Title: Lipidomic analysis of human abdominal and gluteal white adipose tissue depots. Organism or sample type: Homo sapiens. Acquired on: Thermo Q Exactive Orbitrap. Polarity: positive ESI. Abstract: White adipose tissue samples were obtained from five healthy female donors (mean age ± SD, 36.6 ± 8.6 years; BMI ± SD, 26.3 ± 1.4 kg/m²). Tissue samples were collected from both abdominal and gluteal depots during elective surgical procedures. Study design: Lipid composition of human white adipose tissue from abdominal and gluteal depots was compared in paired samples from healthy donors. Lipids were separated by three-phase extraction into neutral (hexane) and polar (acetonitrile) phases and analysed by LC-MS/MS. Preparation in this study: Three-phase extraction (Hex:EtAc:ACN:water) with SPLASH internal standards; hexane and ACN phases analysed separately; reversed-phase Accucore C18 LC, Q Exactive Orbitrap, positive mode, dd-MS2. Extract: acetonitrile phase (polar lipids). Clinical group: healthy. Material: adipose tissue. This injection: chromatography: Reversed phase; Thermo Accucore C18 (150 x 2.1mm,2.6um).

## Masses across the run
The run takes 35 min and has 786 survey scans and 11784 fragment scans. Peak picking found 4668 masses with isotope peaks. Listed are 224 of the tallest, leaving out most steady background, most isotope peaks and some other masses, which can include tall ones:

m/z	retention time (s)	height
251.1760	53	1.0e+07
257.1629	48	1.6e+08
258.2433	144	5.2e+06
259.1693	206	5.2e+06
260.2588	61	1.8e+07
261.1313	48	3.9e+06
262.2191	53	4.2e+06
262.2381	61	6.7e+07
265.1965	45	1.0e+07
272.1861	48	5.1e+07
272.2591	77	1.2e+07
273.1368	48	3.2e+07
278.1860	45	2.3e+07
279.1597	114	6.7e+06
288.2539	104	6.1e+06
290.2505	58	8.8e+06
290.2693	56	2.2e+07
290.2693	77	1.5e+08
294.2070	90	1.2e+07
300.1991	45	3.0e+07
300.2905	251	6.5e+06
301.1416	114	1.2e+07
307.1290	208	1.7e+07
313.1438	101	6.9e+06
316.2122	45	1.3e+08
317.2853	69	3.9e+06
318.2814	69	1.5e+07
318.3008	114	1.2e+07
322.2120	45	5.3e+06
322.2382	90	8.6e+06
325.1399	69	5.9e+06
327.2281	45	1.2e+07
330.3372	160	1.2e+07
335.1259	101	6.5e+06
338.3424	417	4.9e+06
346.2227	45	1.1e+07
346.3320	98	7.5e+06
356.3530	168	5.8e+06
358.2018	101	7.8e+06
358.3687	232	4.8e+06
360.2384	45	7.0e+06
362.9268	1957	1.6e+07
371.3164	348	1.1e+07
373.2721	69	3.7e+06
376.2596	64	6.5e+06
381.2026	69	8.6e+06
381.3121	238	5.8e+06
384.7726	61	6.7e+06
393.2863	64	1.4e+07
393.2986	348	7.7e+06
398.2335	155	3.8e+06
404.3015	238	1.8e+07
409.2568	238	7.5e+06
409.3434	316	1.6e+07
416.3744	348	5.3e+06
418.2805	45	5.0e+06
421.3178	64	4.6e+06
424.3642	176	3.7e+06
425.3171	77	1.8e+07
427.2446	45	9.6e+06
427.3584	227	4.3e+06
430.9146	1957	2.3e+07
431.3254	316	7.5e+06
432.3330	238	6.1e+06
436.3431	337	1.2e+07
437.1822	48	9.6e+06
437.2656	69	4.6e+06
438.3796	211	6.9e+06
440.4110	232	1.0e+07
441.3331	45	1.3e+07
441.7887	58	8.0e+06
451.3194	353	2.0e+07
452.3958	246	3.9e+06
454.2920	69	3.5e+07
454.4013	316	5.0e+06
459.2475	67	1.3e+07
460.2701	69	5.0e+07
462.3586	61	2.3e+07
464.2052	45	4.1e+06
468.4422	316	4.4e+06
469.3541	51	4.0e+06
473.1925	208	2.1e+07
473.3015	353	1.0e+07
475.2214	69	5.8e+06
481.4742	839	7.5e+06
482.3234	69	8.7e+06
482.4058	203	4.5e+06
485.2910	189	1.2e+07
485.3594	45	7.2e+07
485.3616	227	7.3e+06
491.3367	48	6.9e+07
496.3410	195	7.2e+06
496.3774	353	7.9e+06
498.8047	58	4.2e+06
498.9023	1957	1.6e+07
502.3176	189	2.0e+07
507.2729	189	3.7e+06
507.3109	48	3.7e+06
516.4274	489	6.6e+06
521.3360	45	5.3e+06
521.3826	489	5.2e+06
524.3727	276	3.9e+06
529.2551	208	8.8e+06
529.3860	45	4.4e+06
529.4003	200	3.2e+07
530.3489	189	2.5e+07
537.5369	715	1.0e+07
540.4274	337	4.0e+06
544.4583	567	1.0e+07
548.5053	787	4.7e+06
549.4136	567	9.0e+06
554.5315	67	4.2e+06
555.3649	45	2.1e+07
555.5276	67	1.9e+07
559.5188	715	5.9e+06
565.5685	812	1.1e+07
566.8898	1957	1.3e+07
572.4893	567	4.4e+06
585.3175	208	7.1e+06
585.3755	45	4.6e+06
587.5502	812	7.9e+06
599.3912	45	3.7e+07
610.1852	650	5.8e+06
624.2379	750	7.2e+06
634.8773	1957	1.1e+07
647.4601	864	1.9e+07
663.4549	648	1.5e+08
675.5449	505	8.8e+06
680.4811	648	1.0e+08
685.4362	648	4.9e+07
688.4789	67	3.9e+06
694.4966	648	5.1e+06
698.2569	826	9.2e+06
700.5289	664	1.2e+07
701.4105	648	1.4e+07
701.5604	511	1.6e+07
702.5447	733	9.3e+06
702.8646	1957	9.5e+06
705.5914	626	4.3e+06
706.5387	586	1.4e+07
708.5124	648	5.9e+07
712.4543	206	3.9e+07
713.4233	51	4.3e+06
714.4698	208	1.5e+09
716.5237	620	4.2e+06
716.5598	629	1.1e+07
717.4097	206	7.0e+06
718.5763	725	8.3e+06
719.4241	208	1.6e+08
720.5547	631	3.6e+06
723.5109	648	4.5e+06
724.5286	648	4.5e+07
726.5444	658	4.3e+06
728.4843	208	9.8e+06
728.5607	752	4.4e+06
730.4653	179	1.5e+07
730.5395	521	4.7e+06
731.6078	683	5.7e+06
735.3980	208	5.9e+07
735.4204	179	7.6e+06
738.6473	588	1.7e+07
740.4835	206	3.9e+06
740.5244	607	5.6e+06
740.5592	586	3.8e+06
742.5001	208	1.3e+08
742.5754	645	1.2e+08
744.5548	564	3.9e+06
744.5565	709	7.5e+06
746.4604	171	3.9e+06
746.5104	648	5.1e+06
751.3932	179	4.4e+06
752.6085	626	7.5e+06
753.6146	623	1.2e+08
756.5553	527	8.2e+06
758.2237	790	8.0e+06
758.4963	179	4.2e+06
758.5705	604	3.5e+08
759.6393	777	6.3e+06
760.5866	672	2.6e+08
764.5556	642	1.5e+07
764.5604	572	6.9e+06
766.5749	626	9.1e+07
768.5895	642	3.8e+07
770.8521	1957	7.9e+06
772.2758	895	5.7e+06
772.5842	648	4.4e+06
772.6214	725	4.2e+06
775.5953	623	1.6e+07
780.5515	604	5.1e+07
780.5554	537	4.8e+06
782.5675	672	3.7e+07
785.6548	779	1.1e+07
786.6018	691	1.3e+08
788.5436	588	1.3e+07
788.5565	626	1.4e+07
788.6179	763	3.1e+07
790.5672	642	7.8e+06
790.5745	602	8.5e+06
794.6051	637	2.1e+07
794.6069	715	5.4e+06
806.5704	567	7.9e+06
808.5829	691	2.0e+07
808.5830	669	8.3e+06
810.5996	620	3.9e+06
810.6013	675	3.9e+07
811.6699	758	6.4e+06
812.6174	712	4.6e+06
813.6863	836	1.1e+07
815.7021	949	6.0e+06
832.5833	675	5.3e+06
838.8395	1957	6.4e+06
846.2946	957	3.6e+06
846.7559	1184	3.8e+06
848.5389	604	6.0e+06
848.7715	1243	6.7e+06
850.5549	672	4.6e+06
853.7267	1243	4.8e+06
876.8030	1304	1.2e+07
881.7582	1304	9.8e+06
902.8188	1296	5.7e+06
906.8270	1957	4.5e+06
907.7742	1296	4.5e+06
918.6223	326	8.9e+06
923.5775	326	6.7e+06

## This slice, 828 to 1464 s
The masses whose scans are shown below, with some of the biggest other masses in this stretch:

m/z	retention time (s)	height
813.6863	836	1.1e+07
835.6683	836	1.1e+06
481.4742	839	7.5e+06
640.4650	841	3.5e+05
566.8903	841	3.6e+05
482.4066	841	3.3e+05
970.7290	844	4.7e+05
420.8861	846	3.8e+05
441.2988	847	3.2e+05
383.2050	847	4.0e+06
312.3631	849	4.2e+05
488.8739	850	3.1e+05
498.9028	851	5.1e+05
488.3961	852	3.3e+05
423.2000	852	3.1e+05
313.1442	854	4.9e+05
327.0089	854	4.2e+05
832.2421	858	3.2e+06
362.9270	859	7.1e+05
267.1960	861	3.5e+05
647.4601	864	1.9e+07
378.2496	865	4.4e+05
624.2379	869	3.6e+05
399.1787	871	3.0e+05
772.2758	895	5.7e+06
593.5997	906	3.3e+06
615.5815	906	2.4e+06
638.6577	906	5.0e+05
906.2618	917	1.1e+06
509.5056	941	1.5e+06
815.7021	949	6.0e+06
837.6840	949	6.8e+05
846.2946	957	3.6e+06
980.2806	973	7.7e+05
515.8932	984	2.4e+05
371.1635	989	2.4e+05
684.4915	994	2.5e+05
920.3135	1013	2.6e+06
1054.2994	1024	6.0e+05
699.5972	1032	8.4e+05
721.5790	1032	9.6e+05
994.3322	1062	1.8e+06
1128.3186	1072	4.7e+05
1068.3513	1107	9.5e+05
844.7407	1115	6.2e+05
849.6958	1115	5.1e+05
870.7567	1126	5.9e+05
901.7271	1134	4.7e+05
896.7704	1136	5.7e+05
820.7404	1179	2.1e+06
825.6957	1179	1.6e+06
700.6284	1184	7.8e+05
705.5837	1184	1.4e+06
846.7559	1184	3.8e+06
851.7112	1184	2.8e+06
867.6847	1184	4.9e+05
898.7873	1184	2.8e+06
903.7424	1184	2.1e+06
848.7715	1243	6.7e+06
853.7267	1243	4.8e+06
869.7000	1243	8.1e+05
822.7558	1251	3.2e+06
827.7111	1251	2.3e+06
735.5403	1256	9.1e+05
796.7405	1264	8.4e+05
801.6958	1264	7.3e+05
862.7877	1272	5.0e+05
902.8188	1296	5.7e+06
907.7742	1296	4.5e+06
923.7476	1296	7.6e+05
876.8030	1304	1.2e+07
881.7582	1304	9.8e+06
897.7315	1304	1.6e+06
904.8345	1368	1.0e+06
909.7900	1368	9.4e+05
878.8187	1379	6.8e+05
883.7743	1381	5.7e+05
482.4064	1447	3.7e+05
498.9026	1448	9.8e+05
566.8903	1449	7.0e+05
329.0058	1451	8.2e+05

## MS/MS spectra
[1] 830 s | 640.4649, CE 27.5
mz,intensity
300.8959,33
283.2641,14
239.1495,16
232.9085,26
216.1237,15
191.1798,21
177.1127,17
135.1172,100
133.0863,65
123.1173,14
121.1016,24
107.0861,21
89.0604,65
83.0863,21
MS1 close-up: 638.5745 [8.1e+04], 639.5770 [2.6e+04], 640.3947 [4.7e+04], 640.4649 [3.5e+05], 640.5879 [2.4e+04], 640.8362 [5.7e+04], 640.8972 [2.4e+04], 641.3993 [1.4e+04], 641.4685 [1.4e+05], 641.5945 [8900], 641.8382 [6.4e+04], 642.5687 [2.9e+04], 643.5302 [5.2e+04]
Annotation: Tentative composition C32H66NO11+. This spectrum alone may not be enough to confirm it. Estimated probability 0.79.
Fragment ions: 83.0863 C6H11+ | 89.0604 C4H9O2+ | 107.0861 C8H11+ | 121.1016 C9H13+ | 123.1173 C9H15+ | 133.0863 C6H13O3+ | 135.1172 C10H15+ | 177.1127 C8H17O4+ | 191.1798 C14H23+ | 216.1237 C10H18NO4+ | 239.1495 C10H23O6+ | 283.2641 C18H35O2+

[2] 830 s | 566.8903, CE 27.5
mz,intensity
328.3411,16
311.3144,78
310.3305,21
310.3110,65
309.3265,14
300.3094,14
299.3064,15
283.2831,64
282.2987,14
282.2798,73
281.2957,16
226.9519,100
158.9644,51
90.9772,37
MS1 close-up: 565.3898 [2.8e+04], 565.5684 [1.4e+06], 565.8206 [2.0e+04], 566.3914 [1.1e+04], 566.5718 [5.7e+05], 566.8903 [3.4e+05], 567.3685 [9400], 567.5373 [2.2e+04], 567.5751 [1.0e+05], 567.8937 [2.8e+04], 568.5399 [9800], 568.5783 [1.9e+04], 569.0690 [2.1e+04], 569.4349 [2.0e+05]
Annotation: Reads as salt cluster ion. Estimated probability 0.82. The spectrum may be mixed.

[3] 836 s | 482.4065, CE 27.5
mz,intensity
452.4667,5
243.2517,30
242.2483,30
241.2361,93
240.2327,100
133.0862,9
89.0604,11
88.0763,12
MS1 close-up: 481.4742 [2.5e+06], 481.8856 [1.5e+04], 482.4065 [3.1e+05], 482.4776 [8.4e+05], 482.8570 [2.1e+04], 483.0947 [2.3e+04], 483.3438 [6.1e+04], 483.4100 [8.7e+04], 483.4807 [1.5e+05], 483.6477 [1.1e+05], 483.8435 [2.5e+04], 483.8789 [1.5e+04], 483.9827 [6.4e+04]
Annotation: The ion is C25H56NO7+. Estimated probability 0.94. Likely class: Organooxygen compounds. This scan alone may not settle the call. The spectrum may be mixed.
Fragment ions: 240.2327 C15H30NO+ | 242.2483 C15H32NO+

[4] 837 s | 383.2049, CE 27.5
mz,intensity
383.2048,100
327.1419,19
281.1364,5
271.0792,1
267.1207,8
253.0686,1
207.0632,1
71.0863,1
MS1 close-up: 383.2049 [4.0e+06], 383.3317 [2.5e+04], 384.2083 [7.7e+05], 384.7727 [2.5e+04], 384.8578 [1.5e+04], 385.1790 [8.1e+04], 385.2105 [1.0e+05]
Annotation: [M+Na]+ of C18H32O7, probably Tributyl citrate, CCCCOC(=O)CC(O)(CC(=O)OCCCC)C(=O)OCCCC. Estimated probability 0.89. Likely class: Carboxylic acids and derivatives.
Structure candidates for C18H32O7 [M+Na]+, most likely first: Tributyl citrate, CCCCOC(=O)CC(O)(CC(=O)OCCCC)C(=O)OCCCC: 0.89 | tris(2-methylpropyl) 2-hydroxypropane-1,2,3-tricarboxylate, CC(C)COC(=O)CC(O)(CC(=O)OCC(C)C)C(=O)OCC(C)C: 0.06 | none of these: 0.05
Fragment ions: 71.0863 C5H11+ | 207.0632 C9H12NaO4+ | 253.0686 C10H14NaO6+ | 267.1207 C12H20NaO5+ | 271.0792 C10H16NaO7+ | 281.1364 C13H22NaO5+ | 327.1419 C14H24NaO7+ | 383.2048 C18H32NaO7+ (precursor)

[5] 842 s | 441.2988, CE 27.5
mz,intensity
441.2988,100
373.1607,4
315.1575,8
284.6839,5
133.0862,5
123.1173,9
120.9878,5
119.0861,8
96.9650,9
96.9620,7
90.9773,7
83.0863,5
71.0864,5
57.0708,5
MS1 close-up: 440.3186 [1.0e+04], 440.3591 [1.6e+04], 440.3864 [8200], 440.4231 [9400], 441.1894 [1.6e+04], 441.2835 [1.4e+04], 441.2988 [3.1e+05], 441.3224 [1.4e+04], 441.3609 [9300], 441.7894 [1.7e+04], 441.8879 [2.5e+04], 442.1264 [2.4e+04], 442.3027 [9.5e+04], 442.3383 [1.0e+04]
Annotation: Tentative composition C26H42NaO4+. This scan alone may not settle the call.

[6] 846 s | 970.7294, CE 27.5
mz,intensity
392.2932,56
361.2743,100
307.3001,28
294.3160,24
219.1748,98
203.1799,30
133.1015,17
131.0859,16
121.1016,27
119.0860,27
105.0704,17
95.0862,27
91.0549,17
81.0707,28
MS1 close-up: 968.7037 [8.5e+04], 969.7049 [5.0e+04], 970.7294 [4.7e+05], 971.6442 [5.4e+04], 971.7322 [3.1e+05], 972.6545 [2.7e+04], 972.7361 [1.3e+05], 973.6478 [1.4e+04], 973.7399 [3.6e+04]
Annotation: Small ions: 133.1015 C10H13+, 131.0859 C10H11+, 121.1016 C9H13+, 119.0860 C9H11+, 105.0704 C8H9+, 95.0862 C7H11+, 91.0549 C7H7+. Possible markers: 91.0549 (benzyl or tropylium).

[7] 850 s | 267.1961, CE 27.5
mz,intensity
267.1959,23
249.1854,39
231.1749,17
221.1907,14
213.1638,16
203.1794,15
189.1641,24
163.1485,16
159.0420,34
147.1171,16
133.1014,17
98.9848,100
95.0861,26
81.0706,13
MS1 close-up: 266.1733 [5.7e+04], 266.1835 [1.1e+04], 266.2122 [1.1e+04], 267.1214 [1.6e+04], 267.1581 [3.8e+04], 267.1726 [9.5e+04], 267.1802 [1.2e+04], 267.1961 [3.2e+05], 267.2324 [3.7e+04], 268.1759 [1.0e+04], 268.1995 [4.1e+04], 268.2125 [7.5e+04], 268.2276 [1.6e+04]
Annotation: The ion is C16H27O3+. Estimated probability 0.96.
Fragment ions: 81.0706 C6H9+ | 95.0861 C7H11+ | 133.1014 C10H13+ | 147.1171 C11H15+ | 163.1485 C12H19+ | 189.1641 C14H21+ | 203.1794 C15H23+ | 213.1638 C16H21+ | 221.1907 C15H25O+ | 231.1749 C16H23O+ | 249.1854 C16H25O2+ | 267.1959 C16H27O3+ (precursor)

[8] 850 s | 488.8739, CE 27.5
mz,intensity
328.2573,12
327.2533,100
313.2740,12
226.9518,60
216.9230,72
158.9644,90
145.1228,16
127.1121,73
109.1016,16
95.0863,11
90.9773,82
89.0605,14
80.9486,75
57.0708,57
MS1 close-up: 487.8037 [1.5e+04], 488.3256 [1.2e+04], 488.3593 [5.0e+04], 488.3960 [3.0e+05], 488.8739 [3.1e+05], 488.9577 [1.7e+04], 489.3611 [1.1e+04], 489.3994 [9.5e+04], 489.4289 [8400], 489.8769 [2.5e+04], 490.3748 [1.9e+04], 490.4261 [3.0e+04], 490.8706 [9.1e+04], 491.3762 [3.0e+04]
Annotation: Reads as salt cluster ion (C6O6ClF9Na5+). Estimated probability 0.73. The spectrum may be mixed.

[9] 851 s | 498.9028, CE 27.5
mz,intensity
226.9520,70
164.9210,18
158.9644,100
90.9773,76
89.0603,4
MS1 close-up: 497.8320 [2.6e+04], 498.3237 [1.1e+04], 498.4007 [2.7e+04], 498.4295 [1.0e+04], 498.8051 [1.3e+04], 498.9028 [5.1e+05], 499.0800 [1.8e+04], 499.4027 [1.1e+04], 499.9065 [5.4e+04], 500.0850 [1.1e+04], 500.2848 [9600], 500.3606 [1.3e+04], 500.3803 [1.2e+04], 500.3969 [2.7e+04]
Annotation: Reads as salt cluster ion. Estimated probability 0.80.

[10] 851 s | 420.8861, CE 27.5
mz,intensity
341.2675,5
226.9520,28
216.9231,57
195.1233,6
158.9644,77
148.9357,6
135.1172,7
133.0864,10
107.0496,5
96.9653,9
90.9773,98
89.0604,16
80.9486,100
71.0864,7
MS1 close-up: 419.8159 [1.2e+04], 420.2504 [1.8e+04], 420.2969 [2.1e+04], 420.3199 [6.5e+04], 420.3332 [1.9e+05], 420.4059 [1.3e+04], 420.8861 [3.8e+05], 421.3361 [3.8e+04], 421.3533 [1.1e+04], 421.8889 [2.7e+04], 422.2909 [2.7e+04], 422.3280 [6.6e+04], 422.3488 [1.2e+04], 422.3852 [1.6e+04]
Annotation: Reads as inorganic or metal-containing ion. Estimated probability 0.80.

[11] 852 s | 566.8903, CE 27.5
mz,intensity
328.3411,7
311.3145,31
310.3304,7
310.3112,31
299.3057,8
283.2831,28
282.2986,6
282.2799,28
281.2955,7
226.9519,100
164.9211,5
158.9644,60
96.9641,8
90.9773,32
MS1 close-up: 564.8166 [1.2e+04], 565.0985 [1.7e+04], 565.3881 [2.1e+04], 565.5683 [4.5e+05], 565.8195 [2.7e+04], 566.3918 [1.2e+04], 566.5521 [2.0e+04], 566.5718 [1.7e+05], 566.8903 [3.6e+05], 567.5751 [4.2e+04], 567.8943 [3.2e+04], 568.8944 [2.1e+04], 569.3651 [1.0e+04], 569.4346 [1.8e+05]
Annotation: Reads as salt cluster ion. Estimated probability 0.82.

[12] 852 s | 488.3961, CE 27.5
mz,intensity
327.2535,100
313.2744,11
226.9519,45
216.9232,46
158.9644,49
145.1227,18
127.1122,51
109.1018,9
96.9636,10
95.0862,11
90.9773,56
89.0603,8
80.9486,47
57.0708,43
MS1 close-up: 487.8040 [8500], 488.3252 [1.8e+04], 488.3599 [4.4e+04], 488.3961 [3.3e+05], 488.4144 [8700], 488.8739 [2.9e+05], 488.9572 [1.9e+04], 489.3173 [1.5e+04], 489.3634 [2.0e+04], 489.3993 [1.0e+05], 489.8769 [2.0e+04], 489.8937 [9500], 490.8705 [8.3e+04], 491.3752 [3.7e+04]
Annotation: Tentative composition C27H54NO6+. The spectrum may be mixed.

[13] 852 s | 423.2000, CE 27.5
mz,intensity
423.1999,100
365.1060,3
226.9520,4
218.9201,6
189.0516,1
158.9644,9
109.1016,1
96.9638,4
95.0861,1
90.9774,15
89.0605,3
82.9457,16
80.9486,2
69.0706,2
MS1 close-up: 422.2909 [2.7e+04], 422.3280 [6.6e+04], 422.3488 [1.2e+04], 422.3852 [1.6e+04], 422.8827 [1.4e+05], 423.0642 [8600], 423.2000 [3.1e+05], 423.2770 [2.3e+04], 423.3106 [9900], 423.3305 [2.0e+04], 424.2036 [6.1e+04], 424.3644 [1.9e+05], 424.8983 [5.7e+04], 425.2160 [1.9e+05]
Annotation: The ion is C20H32NaO8+. Another ion of the same compound would help confirm this.

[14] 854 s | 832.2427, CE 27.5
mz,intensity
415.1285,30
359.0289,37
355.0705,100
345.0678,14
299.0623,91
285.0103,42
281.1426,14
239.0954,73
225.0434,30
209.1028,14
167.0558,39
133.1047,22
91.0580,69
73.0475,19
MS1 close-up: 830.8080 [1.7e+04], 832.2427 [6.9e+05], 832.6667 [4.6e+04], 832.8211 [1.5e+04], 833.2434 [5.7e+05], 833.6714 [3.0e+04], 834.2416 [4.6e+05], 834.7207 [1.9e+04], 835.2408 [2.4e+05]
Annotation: Reads as siloxane background ion. Estimated probability 0.95.

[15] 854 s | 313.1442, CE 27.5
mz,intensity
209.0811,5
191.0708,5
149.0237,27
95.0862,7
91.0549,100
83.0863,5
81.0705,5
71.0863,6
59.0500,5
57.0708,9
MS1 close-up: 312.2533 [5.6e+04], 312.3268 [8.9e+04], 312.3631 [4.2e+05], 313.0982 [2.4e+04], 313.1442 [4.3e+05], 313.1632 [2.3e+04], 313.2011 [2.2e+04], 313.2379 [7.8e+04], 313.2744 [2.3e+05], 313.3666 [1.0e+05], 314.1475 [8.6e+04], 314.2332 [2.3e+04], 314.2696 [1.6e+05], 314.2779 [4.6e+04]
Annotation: [M+H]+ of C19H20O4; probably Benzyl butyl phthalate, CCCCOC(=O)c1ccccc1C(=O)OCc1ccccc1 or a near isomer. Estimated probability 0.89. Likely class: Benzene and substituted derivatives. The spectrum may be mixed.
Fragment ions: 57.0708 C4H9+ | 59.0500 C3H7O+ | 71.0863 C5H11+ | 81.0705 C6H9+ | 83.0863 C6H11+ | 91.0549 C7H7+ | 95.0862 C7H11+ | 149.0237 C8H5O3+ | 191.0708 C11H11O3+ | 209.0811 C11H13O4+

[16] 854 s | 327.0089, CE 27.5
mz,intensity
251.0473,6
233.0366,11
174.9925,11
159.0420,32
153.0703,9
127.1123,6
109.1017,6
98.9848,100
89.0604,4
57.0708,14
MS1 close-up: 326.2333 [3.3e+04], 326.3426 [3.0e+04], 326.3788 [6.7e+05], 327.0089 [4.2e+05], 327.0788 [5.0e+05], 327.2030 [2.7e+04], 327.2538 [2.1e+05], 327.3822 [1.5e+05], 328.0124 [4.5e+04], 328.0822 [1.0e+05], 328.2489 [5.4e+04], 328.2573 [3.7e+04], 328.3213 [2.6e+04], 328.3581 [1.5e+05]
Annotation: Tentative composition C9H19Cl3O4P+. The spectrum may be mixed.

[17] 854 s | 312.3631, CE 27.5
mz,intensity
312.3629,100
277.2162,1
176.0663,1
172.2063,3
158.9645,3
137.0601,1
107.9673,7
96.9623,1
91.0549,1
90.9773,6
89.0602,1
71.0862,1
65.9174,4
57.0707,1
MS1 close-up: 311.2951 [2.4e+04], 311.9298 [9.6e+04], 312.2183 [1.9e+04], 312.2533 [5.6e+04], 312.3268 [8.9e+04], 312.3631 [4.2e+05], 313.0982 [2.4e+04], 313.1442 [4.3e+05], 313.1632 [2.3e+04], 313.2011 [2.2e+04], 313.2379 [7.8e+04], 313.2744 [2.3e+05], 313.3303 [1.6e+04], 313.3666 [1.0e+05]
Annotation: Tentative composition C21H46N+. This spectrum alone may not be enough to confirm it.

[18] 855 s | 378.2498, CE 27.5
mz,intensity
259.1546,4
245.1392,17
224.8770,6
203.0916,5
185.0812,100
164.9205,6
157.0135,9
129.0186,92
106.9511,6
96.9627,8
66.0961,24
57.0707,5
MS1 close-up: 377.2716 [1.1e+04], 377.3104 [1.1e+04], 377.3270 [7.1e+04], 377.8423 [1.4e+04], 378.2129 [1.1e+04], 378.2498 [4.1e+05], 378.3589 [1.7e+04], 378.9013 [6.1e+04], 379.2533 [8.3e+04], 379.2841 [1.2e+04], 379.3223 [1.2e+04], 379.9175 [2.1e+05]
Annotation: [M+NH4]+ of C18H32O7, probably Tributyl citrate, CCCCOC(=O)CC(O)(CC(=O)OCCCC)C(=O)OCCCC. Estimated probability 0.71. Likely class: Carboxylic acids and derivatives.
Structure candidates for C18H32O7 [M+NH4]+, most likely first: Tributyl citrate, CCCCOC(=O)CC(O)(CC(=O)OCCCC)C(=O)OCCCC: 0.71 | tris(2-methylpropyl) 2-hydroxypropane-1,2,3-tricarboxylate, CC(C)COC(=O)CC(O)(CC(=O)OCC(C)C)C(=O)OCC(C)C: 0.05 | dibutyl 2-(1-butylperoxyethenyl)-2-hydroxybutanedioate, C=C(OOCCCC)C(O)(CC(=O)OCCCC)C(=O)OCCCC: 0.03 | none of these: 0.21
Fragment ions: 57.0707 C4H9+ | 129.0186 C5H5O4+ | 157.0135 C6H5O5+ | 185.0812 C9H13O4+ | 203.0916 C9H15O5+ | 245.1392 C12H21O5+ | 259.1546 C13H23O5+

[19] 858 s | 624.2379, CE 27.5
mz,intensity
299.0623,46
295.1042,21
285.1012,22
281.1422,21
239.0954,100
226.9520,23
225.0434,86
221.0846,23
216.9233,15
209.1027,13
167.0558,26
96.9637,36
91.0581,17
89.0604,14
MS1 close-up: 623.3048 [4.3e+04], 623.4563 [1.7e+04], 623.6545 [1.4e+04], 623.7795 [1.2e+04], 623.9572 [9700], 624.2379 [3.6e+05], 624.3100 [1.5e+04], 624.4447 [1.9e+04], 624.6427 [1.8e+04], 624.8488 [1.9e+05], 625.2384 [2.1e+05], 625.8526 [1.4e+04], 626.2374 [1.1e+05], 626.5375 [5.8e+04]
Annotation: Reads as siloxane background ion. Estimated probability 0.95.

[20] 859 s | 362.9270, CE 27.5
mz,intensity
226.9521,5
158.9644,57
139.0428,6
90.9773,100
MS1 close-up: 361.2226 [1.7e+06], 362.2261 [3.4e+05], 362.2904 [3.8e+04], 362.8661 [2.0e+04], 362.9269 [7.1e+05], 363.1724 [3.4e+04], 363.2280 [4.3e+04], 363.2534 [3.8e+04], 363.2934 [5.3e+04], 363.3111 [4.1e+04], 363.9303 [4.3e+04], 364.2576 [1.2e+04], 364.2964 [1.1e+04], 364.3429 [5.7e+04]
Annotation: Reads as salt cluster ion. Estimated probability 0.94.

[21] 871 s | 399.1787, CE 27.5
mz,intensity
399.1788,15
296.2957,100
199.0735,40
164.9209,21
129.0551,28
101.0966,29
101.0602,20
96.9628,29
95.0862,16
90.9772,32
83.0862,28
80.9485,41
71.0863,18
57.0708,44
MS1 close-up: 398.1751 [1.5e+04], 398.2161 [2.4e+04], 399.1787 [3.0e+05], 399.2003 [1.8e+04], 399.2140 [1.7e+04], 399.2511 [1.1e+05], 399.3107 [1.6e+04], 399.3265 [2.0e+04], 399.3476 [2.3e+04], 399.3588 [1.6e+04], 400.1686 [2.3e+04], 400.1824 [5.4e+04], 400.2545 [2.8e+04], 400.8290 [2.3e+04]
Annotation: The ion is C18H32KO7+. Estimated probability 0.97. Likely class: Carboxylic acids and derivatives. Another ion of the same compound would help confirm this.
Fragment ions: 57.0708 C4H9+ | 71.0863 C5H11+ | 83.0862 C6H11+ | 95.0862 C7H11+ | 101.0602 C5H9O2+ | 101.0966 C6H13O+ | 129.0551 C6H9O3+ | 199.0735 C8H16KO3+ | 399.1788 C18H32KO7+ (precursor)

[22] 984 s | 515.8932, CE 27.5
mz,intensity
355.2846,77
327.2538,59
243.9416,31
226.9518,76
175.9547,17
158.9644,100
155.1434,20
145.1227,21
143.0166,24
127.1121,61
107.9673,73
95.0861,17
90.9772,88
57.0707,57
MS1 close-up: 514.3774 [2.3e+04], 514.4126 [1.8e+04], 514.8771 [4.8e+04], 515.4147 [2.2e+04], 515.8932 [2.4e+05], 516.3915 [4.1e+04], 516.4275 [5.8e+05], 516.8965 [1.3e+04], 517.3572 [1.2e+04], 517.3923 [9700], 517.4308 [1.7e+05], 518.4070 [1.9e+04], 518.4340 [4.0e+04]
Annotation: Reads as salt cluster ion (C6H6NO15Na8+). Estimated probability 0.73.

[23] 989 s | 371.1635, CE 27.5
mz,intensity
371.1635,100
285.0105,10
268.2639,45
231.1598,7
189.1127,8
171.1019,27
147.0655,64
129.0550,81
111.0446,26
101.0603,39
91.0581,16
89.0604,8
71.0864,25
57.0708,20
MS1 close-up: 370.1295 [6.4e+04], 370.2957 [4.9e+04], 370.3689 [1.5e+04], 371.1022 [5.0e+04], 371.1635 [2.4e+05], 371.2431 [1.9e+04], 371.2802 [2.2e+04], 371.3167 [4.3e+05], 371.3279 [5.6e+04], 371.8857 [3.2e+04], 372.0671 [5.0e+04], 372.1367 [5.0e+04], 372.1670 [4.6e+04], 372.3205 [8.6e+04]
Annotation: Small ions: 171.1019 C9H15O3+, 147.0655 C6H11O4+, 129.0550 C6H9O3+, 111.0446 C6H7O2+, 101.0603 C5H9O2+, 89.0604 C4H9O2+. The spectrum may be mixed.

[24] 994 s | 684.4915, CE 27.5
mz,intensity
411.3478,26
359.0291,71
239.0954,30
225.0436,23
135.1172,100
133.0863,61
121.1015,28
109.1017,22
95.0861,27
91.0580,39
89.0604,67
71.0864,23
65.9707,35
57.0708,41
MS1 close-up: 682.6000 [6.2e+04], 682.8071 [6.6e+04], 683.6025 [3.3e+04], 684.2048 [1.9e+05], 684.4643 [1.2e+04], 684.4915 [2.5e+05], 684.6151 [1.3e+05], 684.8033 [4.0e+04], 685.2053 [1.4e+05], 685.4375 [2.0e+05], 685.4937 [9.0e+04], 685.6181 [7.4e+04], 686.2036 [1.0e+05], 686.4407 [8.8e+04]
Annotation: Tentative composition C34H70NO12+. This spectrum alone may not be enough to confirm it. Estimated probability 0.71. The spectrum may be mixed.
Fragment ions: 57.0708 C4H9+ | 71.0864 C5H11+ | 89.0604 C4H9O2+ | 95.0861 C7H11+ | 109.1017 C8H13+ | 121.1015 C9H13+ | 133.0863 C6H13O3+ | 135.1172 C10H15+ | 239.0954 C15H13NO2+•

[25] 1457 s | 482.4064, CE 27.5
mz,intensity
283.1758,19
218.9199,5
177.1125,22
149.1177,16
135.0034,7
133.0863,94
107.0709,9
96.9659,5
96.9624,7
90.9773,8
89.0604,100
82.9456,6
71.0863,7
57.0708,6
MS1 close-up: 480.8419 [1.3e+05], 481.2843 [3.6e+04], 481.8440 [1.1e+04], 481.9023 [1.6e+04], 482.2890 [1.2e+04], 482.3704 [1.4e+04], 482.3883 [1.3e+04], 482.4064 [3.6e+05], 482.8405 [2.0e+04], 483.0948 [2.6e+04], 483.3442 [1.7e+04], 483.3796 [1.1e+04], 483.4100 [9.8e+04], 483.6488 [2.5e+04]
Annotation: Ion C25H56NO7+, likely [M+NH4]+ of C25H52O7; structure open. Estimated probability 0.89. Likely class: Organooxygen compounds.
Structure candidates for C25H52O7 [M+NH4]+, most likely first: CCCCCCCCCCCCCOCCOCCOCCOCCOCCOCCO: 0.24 | CCCCCCCCCCCC(C)OCCOCCOCCOCCOCCOCCO (in silico): 0.08 | none of these: 0.68
Fragment ions: 57.0708 C4H9+ | 71.0863 C5H11+ | 107.0709 C4H11O3+ | 149.1177 C7H17O3+ | 283.1758 C12H27O7+

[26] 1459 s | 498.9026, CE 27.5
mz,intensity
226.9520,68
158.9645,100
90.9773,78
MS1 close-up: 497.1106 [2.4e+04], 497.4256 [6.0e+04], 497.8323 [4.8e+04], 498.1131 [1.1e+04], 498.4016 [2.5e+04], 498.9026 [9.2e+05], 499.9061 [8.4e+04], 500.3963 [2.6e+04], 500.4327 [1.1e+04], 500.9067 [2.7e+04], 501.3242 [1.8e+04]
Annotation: Reads as salt cluster ion. Estimated probability 0.96.

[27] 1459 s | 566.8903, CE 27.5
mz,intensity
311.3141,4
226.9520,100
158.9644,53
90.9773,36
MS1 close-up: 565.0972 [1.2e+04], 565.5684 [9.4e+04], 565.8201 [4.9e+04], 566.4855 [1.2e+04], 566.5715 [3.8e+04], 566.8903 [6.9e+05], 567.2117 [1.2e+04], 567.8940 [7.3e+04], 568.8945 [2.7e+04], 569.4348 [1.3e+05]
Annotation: Reads as salt cluster ion. Estimated probability 0.80.

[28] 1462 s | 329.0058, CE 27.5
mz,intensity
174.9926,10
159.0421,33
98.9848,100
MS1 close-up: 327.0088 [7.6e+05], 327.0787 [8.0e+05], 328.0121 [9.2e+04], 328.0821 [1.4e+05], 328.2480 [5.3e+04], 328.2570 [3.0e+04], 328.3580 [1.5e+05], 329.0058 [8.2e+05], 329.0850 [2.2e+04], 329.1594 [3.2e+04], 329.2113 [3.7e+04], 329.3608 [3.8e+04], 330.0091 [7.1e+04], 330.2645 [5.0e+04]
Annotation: Tentative composition C9H19Cl3O4P+. The selected precursor is its M+2 isotope peak.

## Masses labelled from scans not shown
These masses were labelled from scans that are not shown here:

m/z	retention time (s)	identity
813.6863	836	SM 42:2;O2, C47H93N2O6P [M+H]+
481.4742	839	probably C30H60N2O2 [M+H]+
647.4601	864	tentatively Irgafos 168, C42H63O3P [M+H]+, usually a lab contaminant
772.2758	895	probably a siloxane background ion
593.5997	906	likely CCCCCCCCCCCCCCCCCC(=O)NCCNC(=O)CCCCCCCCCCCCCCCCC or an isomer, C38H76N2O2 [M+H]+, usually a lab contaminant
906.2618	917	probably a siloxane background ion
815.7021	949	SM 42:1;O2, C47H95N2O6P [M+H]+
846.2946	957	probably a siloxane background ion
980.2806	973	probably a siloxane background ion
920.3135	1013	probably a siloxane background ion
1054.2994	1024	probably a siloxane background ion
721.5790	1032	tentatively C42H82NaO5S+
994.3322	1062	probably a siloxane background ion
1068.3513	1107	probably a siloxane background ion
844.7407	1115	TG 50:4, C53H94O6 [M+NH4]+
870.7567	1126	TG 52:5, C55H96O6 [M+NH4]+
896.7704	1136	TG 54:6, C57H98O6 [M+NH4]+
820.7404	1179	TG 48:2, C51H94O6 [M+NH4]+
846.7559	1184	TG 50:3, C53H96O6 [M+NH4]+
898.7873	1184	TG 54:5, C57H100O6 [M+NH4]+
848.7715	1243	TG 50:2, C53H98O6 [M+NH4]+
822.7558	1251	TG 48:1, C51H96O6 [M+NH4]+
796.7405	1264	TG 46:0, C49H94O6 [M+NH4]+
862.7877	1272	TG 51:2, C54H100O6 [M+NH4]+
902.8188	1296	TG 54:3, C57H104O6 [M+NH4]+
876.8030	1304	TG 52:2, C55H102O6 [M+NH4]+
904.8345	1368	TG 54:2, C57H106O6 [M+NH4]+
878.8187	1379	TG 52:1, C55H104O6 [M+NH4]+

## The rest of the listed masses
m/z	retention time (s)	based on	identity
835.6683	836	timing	probably [M+Na]+ of the molecule that gives 813.6863 (SM 42:2;O2)
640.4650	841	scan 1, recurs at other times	tentatively C32H66NO11+ (perhaps background, or a peak's tail)
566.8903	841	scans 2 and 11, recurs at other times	probably a salt cluster ion (perhaps background, or a peak's tail)
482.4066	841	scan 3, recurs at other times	probably C25H56NO7+ (the spectrum may be mixed) (perhaps background, or a peak's tail)
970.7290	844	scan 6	unknown
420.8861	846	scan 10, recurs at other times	probably an inorganic or metal-containing ion (perhaps background, or a peak's tail)
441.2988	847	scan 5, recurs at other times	tentatively C26H42NaO4+ (perhaps background, or a peak's tail)
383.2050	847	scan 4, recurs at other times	likely Tributyl citrate, C18H32O7 [M+Na]+, usually a lab contaminant (perhaps background, or a peak's tail)
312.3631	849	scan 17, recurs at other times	tentatively C21H46N+ (perhaps background, or a peak's tail)
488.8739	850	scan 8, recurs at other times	probably a salt cluster ion (perhaps background, or a peak's tail)
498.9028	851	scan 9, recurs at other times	probably a salt cluster ion (perhaps background, or a peak's tail)
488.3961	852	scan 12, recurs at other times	tentatively C27H54NO6+ (the spectrum may be mixed) (perhaps background, or a peak's tail)
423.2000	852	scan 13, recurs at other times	probably C20H32NaO8+ (perhaps background, or a peak's tail)
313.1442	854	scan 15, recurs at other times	likely Benzyl butyl phthalate or an isomer, C19H20O4 [M+H]+ (the spectrum may be mixed), usually a lab contaminant (perhaps background, or a peak's tail)
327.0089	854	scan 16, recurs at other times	tentatively C9H19Cl3O4P+ (the spectrum may be mixed) (perhaps background, or a peak's tail)
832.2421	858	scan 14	probably a siloxane background ion
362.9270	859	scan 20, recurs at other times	probably a salt cluster ion (perhaps background, or a peak's tail)
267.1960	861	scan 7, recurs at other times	C16H27O3+ (perhaps background, or a peak's tail)
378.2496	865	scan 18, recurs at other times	likely Tributyl citrate, C18H32O7 [M+NH4]+, usually a lab contaminant (perhaps background, or a peak's tail)
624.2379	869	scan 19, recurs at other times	probably a siloxane background ion (perhaps background, or a peak's tail)
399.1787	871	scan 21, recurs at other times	probably C18H32KO7+ (perhaps background, or a peak's tail)
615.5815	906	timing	probably [M+Na]+ of the molecule that gives 593.5997 (C38H76N2O2), usually a lab contaminant
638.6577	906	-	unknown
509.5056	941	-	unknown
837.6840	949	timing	probably [M+Na]+ of the molecule that gives 815.7021 (SM 42:1;O2)
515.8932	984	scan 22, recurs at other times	probably a salt cluster ion (perhaps background, or a peak's tail)
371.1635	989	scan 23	unknown
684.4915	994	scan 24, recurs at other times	tentatively C34H70NO12+ (the spectrum may be mixed) (perhaps background, or a peak's tail)
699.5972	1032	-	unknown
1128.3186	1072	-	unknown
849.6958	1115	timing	probably [M+Na]+ of the molecule that gives 844.7407 (TG 50:4)
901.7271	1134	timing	probably [M+Na]+ of the molecule that gives 896.7704 (TG 54:6)
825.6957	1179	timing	probably [M+Na]+ of the molecule that gives 820.7404 (TG 48:2)
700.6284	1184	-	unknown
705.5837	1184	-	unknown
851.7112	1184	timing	probably [M+Na]+ of the molecule that gives 846.7559 (TG 50:3)
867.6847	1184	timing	probably [M+K]+ of the molecule that gives 846.7559 (TG 50:3)
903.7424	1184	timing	probably [M+Na]+ of the molecule that gives 898.7873 (TG 54:5)
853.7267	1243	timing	probably [M+Na]+ of the molecule that gives 848.7715 (TG 50:2)
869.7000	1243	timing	probably [M+K]+ of the molecule that gives 848.7715 (TG 50:2)
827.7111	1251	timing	probably [M+Na]+ of the molecule that gives 822.7558 (TG 48:1)
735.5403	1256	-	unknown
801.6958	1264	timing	probably [M+Na]+ of the molecule that gives 796.7405 (TG 46:0)
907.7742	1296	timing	probably [M+Na]+ of the molecule that gives 902.8188 (TG 54:3)
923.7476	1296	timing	probably [M+K]+ of the molecule that gives 902.8188 (TG 54:3)
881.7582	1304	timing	probably [M+Na]+ of the molecule that gives 876.8030 (TG 52:2)
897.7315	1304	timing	probably [M+K]+ of the molecule that gives 876.8030 (TG 52:2)
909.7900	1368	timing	probably [M+Na]+ of the molecule that gives 904.8345 (TG 54:2)
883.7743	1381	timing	probably [M+Na]+ of the molecule that gives 878.8187 (TG 52:1)
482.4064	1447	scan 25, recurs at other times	probably C25H52O7 [M+NH4]+ (perhaps background, or a peak's tail)
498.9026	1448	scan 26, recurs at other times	probably a salt cluster ion (perhaps background, or a peak's tail)
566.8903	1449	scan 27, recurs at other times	probably a salt cluster ion (perhaps background, or a peak's tail)
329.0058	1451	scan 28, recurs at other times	perhaps an isotope peak of C9H19Cl3O4P+ (perhaps background, or a peak's tail)

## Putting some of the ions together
- At 836 s, 2 masses probably come from one molecule, SM 42:2;O2 (C47H93N2O6P): 813.6863 [M+H]+ and 835.6683 [M+Na]+.
- At 906 s, 2 masses probably come from one molecule, likely CCCCCCCCCCCCCCCCCC(=O)NCCNC(=O)CCCCCCCCCCCCCCCCC or an isomer (C38H76N2O2), usually a lab contaminant: 593.5997 [M+H]+ and 615.5815 [M+Na]+.
- At 949 s, 2 masses probably come from one molecule, SM 42:1;O2 (C47H95N2O6P): 815.7021 [M+H]+ and 837.6840 [M+Na]+.
- At 1115 s, 2 masses probably come from one molecule, TG 50:4 (C53H94O6): 844.7407 [M+NH4]+ and 849.6958 [M+Na]+.
- At 1136 s, 2 masses probably come from one molecule, TG 54:6 (C57H98O6): 896.7704 [M+NH4]+ and 901.7271 [M+Na]+.
- At 1179 s, 2 masses probably come from one molecule, TG 48:2 (C51H94O6): 820.7404 [M+NH4]+ and 825.6957 [M+Na]+.
- At 1184 s, 3 masses probably come from one molecule, TG 50:3 (C53H96O6): 846.7559 [M+NH4]+, 851.7112 [M+Na]+ and 867.6847 [M+K]+.
- At 1184 s, 2 masses probably come from one molecule, TG 54:5 (C57H100O6): 898.7873 [M+NH4]+ and 903.7424 [M+Na]+.
- At 1243 s, 3 masses probably come from one molecule, TG 50:2 (C53H98O6): 848.7715 [M+NH4]+, 853.7267 [M+Na]+ and 869.7000 [M+K]+.
- At 1251 s, 2 masses probably come from one molecule, TG 48:1 (C51H96O6): 822.7558 [M+NH4]+ and 827.7111 [M+Na]+.
- At 1264 s, 2 masses probably come from one molecule, TG 46:0 (C49H94O6): 796.7405 [M+NH4]+ and 801.6958 [M+Na]+.
- At 1296 s, 3 masses probably come from one molecule, TG 54:3 (C57H104O6): 902.8188 [M+NH4]+, 907.7742 [M+Na]+ and 923.7476 [M+K]+.
- At 1304 s, 3 masses probably come from one molecule, TG 52:2 (C55H102O6): 876.8030 [M+NH4]+, 881.7582 [M+Na]+ and 897.7315 [M+K]+.
- At 1368 s, 2 masses probably come from one molecule, TG 54:2 (C57H106O6): 904.8345 [M+NH4]+ and 909.7900 [M+Na]+.
- At 1379 s, 2 masses probably come from one molecule, TG 52:1 (C55H104O6): 878.8187 [M+NH4]+ and 883.7743 [M+Na]+.